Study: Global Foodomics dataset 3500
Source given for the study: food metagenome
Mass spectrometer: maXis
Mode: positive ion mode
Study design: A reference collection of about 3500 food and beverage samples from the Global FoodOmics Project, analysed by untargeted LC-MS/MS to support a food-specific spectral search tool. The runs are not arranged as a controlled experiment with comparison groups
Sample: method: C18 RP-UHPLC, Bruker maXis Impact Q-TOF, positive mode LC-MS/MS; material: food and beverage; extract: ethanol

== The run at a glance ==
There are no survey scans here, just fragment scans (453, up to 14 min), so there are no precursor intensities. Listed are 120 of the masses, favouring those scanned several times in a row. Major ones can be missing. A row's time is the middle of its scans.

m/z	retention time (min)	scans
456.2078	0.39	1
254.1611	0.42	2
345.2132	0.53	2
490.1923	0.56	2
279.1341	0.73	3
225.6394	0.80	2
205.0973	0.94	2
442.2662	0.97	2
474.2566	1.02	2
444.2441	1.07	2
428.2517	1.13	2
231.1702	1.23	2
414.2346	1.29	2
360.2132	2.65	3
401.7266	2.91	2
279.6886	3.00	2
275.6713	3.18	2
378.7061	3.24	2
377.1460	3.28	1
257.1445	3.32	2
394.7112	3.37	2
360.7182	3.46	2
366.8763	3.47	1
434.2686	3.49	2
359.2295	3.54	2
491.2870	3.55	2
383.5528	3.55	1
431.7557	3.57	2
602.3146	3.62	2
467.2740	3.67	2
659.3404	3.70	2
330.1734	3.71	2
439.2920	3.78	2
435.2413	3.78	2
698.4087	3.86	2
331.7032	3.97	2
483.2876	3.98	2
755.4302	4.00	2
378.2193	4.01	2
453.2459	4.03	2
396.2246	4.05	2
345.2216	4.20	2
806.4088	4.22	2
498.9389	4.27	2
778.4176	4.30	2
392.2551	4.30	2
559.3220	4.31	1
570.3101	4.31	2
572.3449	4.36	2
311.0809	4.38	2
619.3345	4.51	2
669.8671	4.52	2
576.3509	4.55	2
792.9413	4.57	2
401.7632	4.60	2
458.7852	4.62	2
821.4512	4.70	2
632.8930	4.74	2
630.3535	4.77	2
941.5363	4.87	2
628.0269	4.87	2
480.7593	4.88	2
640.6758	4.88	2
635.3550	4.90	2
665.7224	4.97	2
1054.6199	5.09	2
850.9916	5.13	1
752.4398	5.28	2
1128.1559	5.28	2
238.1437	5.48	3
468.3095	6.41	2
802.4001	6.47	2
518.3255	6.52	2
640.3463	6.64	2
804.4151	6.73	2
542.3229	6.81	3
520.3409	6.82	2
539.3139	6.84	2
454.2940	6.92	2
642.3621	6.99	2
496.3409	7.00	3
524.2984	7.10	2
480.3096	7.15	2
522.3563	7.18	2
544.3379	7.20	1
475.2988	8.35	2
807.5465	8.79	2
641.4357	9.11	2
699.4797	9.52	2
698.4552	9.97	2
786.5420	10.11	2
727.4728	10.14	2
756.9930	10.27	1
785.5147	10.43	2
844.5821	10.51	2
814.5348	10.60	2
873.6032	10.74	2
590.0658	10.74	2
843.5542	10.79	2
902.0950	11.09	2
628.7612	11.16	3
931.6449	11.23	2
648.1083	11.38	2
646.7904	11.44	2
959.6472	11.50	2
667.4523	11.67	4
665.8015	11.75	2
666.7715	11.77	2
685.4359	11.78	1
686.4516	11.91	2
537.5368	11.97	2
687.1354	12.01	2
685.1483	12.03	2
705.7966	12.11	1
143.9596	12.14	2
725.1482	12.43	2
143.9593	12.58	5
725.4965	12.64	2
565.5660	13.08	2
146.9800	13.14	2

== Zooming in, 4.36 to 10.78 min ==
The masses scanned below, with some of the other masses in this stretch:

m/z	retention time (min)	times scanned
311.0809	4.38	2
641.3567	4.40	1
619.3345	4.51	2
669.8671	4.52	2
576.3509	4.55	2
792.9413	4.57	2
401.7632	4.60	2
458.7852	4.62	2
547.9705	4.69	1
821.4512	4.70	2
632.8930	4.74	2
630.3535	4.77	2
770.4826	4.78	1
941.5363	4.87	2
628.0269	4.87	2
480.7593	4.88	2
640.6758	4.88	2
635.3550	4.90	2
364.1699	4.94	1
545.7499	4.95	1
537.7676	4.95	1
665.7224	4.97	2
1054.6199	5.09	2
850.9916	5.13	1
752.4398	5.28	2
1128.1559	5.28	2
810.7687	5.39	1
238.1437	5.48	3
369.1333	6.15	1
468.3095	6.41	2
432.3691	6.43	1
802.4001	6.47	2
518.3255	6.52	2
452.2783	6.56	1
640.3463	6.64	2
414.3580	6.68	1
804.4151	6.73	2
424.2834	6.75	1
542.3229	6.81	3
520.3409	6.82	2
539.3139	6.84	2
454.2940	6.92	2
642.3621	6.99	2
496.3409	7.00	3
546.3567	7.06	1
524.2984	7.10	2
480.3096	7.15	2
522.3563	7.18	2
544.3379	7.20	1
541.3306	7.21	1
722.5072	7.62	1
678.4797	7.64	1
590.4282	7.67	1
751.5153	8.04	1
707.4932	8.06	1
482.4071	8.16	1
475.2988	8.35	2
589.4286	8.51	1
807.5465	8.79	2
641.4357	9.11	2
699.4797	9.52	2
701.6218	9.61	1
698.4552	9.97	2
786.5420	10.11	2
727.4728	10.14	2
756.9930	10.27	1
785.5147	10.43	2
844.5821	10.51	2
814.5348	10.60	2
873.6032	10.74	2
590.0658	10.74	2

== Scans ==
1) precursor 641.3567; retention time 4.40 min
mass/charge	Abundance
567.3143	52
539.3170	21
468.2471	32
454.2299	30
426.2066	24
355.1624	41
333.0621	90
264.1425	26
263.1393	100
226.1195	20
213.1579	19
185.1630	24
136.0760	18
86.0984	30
Fragments with one fitting formula: 136.0760 C8H10NO+. Possible markers: 136.0760 (tyrosine immonium). No confident formula. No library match.

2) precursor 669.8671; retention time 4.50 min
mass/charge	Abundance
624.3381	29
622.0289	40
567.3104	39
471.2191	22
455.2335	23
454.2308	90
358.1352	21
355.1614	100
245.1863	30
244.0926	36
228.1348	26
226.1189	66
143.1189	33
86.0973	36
Fragments with one fitting formula: 143.1189 C7H15N2O+, 86.0973 C5H12N+. Possible markers: 86.0973 (leucine or isoleucine immonium). No confident formula. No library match.

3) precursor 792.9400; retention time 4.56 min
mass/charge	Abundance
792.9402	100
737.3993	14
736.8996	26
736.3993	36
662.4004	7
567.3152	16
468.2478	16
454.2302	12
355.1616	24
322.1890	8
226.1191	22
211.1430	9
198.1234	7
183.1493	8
No confident formula. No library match.

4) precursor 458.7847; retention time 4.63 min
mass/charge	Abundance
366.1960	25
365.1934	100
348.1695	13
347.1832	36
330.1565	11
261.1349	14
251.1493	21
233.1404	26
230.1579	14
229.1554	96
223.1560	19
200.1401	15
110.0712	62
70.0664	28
Fragments with one fitting formula: 110.0712 C5H8N3+. Possible markers: 110.0712 (histidine immonium). No confident formula. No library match.

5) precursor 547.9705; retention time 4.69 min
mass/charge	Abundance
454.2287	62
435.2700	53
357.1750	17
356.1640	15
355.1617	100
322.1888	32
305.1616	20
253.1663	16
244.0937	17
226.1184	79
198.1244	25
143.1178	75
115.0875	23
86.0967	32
Fragments with one fitting formula: 115.0875 C5H11N2O+, 86.0967 C5H12N+. Possible markers: 86.0967 (leucine or isoleucine immonium). No confident formula. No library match.

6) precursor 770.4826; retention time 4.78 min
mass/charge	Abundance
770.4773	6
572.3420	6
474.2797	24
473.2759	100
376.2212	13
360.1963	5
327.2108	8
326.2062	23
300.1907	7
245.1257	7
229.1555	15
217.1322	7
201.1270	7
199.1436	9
Likely formula C40H63N7O8 ([M+H]+, ion C40H64N7O8+). Estimated probability 0.92.
Chance of each structure for C40H63N7O8 [M+H]+: CC(C)CC(NC(=O)C(Cc1ccccc1)NC(=O)C1CCCN1C(=O)C1CCCN1C(=O)C(NC(=O)C(NC(=O)C(N)C(C)C)C(C)C)C(C)C)C(=O)O (in silico) 0.15 | none of these 0.85
Peaks: 199.1436 C10H19N2O2+ | 201.1270 C14H17O+ | 229.1555 C11H21N2O3+ | 245.1257 C9H17N4O4+ | 360.1963 C24H26NO2+ | 473.2759 C25H37N4O5+ | 770.4773 precursor

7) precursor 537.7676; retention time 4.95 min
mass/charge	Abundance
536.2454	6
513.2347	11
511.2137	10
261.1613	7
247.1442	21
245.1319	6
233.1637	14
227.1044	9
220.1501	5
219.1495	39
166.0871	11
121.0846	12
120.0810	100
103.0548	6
Fragments with one fitting formula: 166.0871 C9H12NO2+, 120.0810 C8H10N+, 103.0548 C8H7+. Possible markers: 120.0810 (phenylalanine immonium). No confident formula. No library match.

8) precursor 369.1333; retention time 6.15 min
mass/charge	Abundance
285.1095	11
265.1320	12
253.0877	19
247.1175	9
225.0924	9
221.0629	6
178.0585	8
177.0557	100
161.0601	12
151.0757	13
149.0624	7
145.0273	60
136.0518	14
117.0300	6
Putatively curcumin (C21H20O6, [M+H]+): COc1cc(C=CC(=O)CC(=O)C=Cc2ccc(O)c(OC)c2)ccc1O The spectrum does not separate it from COc1cc(C=CC(=O)C=C(O)C=Cc2ccc(O)c(OC)c2)ccc1O.
Peaks: 136.0518 C8H8O2+• | 151.0757 C9H11O2+ | 161.0601 C10H9O2+ | 177.0557 C10H9O3+ | 225.0924 C15H13O2+

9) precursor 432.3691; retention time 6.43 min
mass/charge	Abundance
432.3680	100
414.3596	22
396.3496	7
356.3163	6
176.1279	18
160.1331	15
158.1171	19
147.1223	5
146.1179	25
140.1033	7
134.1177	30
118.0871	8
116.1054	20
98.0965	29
Ion formula probably C24H50NO5+. Estimated probability 0.84.
Peaks: 98.0965 C6H12N+ | 118.0871 C5H12NO2+ | 134.1177 C6H16NO2+ | 146.1179 C7H16NO2+ | 158.1171 C8H16NO2+ | 160.1331 C8H18NO2+ | 176.1279 C8H18NO3+ | 356.3163 C21H42NO3+ (loss of C3H8O2) | 396.3496 C24H46NO3+ (loss of 2 H2O) | 414.3596 C24H48NO4+ (loss of H2O) | 432.3680 precursor

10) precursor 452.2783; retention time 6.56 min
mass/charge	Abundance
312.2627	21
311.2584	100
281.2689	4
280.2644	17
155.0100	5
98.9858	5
LPE 16:1, C21H42NO7P, [M+H]+; lysophosphatidylethanolamine by its class-specific fragments. Double-bond position and branching are not determined.
Peaks: 155.0100 C3H8O5P+ | 280.2644 C18H34NO+ | 311.2584 C19H35O3+

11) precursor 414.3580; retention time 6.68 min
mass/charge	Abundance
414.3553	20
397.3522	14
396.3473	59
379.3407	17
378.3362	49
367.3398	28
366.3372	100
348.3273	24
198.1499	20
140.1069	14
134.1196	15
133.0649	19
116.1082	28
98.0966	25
The ion is C24H48NO4+. Estimated probability 0.99.
Peaks: 98.0966 C6H12N+ | 133.0649 C9H9O+ | 140.1069 C8H14NO+ | 198.1499 C11H20NO2+ | 348.3273 C23H42NO+ | 366.3372 C23H44NO2+ (loss of CH4O2) | 378.3362 C24H44NO2+ (loss of 2 H2O) | 396.3473 C24H46NO3+ (loss of H2O) | 414.3553 precursor

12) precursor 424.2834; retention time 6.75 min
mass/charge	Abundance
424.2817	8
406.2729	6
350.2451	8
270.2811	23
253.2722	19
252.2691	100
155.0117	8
Candidate ion formulas, none certain: C20H43NO6P+ 0.79. If right, neutral C20H42NO6P, [M+H]+. Under C20H43NO6P+: fragment formulas: 406.2729 C20H41NO5P+, 350.2451 C17H37NO4P+, 252.2691 C17H34N+. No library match.

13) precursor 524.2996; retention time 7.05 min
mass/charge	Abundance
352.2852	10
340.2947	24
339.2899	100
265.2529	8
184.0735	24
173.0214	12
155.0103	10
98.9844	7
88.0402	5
C24H46NO9P, [M+H]+: LPS 18:1 or an isomer (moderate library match). Double-bond position and branching are not determined.
Peaks: 88.0402 C3H6NO2+ | 98.9844 H4O4P+ | 155.0103 C3H8O5P+ | 173.0214 C3H10O6P+ | 265.2529 C18H33O+ | 339.2899 C21H39O3+ | 352.2852 C21H38NO3+

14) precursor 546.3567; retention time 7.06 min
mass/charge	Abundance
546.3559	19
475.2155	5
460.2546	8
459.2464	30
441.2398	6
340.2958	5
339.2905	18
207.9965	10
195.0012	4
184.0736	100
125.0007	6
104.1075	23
Likely formula C28H52NO7P ([M+H]+, ion C28H53NO7P+). Estimated probability 0.93.
Peaks: 104.1075 C5H14NO+ | 125.0007 C2H6O4P+ | 184.0736 C5H15NO4P+ | 339.2905 C21H39O3+ | 546.3559 precursor

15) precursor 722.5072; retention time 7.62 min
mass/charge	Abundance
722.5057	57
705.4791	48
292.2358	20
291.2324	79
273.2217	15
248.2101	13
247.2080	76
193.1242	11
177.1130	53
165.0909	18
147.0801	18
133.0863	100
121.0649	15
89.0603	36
Tentatively CCCCCCCCCc1ccc(OCCOCCOCCOCCOCCOCCOCCOCCOCCOCCOCCO)cc1 (C37H68O12, [M+NH4]+). Estimated probability 0.63.
Chance of each structure for C37H68O12 [M+NH4]+: CCCCCCCCCc1ccc(OCCOCCOCCOCCOCCOCCOCCOCCOCCOCCOCCO)cc1 0.63 | none of these 0.37
Peaks: 89.0603 C4H9O2+ | 121.0649 C8H9O+ | 133.0863 C6H13O3+ | 147.0801 C10H11O+ | 165.0909 C10H13O2+ | 177.1130 C8H17O4+ | 273.2217 C19H29O+ | 291.2324 C19H31O2+ | 705.4791 C37H69O12+ (loss of NH3) | 722.5057 precursor

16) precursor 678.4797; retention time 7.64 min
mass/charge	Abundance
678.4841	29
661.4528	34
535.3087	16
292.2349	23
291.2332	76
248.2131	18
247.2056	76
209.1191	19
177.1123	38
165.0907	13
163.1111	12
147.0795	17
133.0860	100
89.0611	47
[M+NH4]+ of C35H64O11; a weak lead is CCCCCCCCCc1ccc(OCCOCCOCCOCCOCCOCCOCCOCCOCCOCCO)cc1 or something close to it. Estimated probability 0.51.
Chance of each structure for C35H64O11 [M+NH4]+: CCCCCCCCCc1ccc(OCCOCCOCCOCCOCCOCCOCCOCCOCCOCCO)cc1 0.27 | CCCCCCC(C)(C)c1ccc(OCCOCCOCCOCCOCCOCCOCCOCCOCCOCCO)cc1 0.16 | CC(C)CC(C)CC(C)c1ccc(OCCOCCOCCOCCOCCOCCOCCOCCOCCOCCO)cc1 0.04 | none of these 0.53
Peaks: 133.0860 C6H13O3+ | 163.1111 C11H15O+ | 165.0907 C10H13O2+ | 177.1123 C8H17O4+ | 209.1191 C15H15N+• | 247.2056 C17H27O+ | 248.2131 C17H28O+• | 291.2332 C19H31O2+ | 661.4528 C35H65O11+ (loss of NH3) | 678.4841 precursor

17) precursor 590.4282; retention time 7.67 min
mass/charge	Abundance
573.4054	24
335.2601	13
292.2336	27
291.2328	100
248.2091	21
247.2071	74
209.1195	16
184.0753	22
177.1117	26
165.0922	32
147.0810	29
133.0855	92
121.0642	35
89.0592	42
The ion is C31H60NO9+. Estimated probability 1.00.
Peaks: 121.0642 C8H9O+ | 147.0810 C10H11O+ | 184.0753 C12H10NO+ | 209.1195 C15H15N+• | 247.2071 C17H27O+ | 291.2328 C19H31O2+

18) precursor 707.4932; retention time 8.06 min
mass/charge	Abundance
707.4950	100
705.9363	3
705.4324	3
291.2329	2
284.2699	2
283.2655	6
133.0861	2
The ion is C35H72NaO12+. This ion alone may not settle the call.

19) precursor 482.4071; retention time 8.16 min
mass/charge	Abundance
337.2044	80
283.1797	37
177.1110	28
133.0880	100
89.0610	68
The ion is C25H56NO7+. This scan alone may not settle the call.

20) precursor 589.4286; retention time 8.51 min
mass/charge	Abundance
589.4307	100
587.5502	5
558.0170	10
Ion formula probably C30H62NaO9+. This ion alone may not settle the call.

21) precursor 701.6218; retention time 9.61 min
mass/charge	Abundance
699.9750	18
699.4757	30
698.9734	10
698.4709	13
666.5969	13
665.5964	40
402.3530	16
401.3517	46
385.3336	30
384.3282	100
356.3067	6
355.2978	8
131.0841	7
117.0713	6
Ion formula probably C44H81N2O4+. Estimated probability 0.67.
Chance of each structure for C44H80N2O4 [M+H]+: CCCCCCC(O)CCCCCCCCCCC(=O)NCc1cccc(CNC(=O)CCCCCCCCCCC(O)CCCCCC)c1 0.28 | CCCCCCC(O)CCCCCCCCCCC(=O)NCc1ccc(CNC(=O)CCCCCCCCCCC(O)CCCCCC)cc1 0.17 | CCCCCCCC(O)CCCCCCCCCC(=O)NCc1cccc(CNC(=O)CCCCCCCCCC(O)CCCCCCC)c1 0.03 | none of these 0.52
Peaks: 355.2978 C20H39N2O3+ | 384.3282 C26H42NO+ | 401.3517 C26H45N2O+ | 665.5964 C44H77N2O2+ (loss of 2 H2O)

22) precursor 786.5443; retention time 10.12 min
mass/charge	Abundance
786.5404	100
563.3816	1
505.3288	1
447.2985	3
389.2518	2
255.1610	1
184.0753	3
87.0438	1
Ion formula probably C46H77NO7P+. This scan alone may not settle the call. Estimated probability 0.70.
Peaks: 87.0438 C4H7O2+ | 184.0753 C12H10NO+ | 505.3288 C26H50O7P+ | 786.5404 precursor

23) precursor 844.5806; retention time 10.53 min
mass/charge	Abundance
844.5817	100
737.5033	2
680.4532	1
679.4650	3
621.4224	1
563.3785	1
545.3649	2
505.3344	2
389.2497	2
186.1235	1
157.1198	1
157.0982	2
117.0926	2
Ion formula probably C47H84NNaO8P+. This ion alone may not settle the call.

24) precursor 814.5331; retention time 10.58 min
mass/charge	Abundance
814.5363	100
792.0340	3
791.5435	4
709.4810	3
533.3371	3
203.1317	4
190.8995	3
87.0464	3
Probably PE 40:6, C45H78NO8P, as [M+Na]+. This ion alone may not settle the call. Estimated probability 0.74.
Peaks: 203.1317 C13H17NO+• | 791.5435 C45H78NO8P+• | 814.5363 precursor

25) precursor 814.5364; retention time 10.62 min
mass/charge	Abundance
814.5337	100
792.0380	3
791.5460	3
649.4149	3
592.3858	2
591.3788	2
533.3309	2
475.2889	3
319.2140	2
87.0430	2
The ion is C47H77NO8P+. This scan alone may not settle the call.

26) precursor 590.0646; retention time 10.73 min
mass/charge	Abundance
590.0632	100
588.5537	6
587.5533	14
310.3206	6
Reads as inorganic or metal-containing ion. This scan alone may not settle the call. Estimated probability 0.78.

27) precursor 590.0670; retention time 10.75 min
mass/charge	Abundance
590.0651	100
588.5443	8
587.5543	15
Reads as inorganic or metal-containing ion. This scan alone may not settle the call. Estimated probability 0.70.

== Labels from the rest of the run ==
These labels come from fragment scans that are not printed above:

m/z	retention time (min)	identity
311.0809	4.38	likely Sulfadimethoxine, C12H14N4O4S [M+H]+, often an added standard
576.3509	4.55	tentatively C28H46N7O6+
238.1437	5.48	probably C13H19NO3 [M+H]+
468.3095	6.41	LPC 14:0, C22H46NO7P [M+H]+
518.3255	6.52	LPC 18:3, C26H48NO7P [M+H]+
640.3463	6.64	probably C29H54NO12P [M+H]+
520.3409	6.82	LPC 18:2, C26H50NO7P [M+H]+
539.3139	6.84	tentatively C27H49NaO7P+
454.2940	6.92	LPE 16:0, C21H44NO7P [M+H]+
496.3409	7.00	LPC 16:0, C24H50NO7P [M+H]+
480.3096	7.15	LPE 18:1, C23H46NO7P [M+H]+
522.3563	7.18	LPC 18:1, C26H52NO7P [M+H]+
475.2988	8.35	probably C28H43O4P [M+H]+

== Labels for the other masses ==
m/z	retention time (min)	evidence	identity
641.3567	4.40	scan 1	not assigned
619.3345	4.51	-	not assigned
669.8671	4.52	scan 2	not assigned
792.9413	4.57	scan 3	not assigned
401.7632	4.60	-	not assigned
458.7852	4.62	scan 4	not assigned
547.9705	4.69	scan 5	not assigned
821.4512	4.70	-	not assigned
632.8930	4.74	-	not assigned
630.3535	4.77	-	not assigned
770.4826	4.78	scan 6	probably C40H63N7O8 [M+H]+
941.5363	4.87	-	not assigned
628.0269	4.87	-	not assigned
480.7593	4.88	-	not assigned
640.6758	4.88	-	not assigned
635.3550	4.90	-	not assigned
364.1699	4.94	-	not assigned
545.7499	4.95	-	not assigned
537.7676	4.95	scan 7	not assigned
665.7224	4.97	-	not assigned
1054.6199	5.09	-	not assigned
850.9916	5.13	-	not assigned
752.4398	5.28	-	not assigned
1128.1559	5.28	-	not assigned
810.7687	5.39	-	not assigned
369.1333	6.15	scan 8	putatively curcumin or an isomer, C21H20O6 [M+H]+
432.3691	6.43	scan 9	tentatively C24H50NO5+
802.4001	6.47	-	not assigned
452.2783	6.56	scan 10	LPE 16:1, C21H42NO7P [M+H]+
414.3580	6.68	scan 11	C24H48NO4+
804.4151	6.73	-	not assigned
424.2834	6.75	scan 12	not assigned
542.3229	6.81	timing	probably [M+Na]+ of the molecule that gives 520.3409 (LPC 18:2)
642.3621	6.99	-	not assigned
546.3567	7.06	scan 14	probably C28H52NO7P [M+H]+
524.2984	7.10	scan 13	tentatively LPS 18:1 or an isomer, C24H46NO9P [M+H]+
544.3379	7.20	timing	probably [M+Na]+ of the molecule that gives 522.3563 (LPC 18:1)
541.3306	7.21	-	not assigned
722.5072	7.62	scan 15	tentatively CCCCCCCCCc1ccc(OCCOCCOCCOCCOCCOCCOCCOCCOCCOCCOCCO)cc1, C37H68O12 [M+NH4]+, usually a lab contaminant
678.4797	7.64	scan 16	tentatively CCCCCCCCCc1ccc(OCCOCCOCCOCCOCCOCCOCCOCCOCCOCCO)cc1 or an isomer, C35H64O11 [M+NH4]+, usually a lab contaminant
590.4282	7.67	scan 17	C31H60NO9+
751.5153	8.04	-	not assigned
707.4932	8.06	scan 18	probably C35H72NaO12+
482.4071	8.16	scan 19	probably C25H56NO7+
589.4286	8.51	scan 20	tentatively C30H62NaO9+
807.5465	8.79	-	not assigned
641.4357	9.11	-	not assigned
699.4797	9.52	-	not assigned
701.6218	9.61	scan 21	tentatively C44H81N2O4+
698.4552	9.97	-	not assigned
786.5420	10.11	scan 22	tentatively C46H77NO7P+
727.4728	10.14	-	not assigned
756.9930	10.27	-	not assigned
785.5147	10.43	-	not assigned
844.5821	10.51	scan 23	tentatively C47H84NNaO8P+
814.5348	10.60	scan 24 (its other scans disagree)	likely PE 40:6, C45H78NO8P [M+Na]+
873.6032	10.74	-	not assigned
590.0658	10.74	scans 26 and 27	probably an inorganic or metal-containing ion

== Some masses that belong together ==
- At 6.82 min, 2 masses probably come from one molecule, LPC 18:2 (C26H50NO7P): 520.3409 [M+H]+ and 542.3229 [M+Na]+.
- At 7.18 min, 2 masses probably come from one molecule, LPC 18:1 (C26H52NO7P): 522.3563 [M+H]+ and 544.3379 [M+Na]+.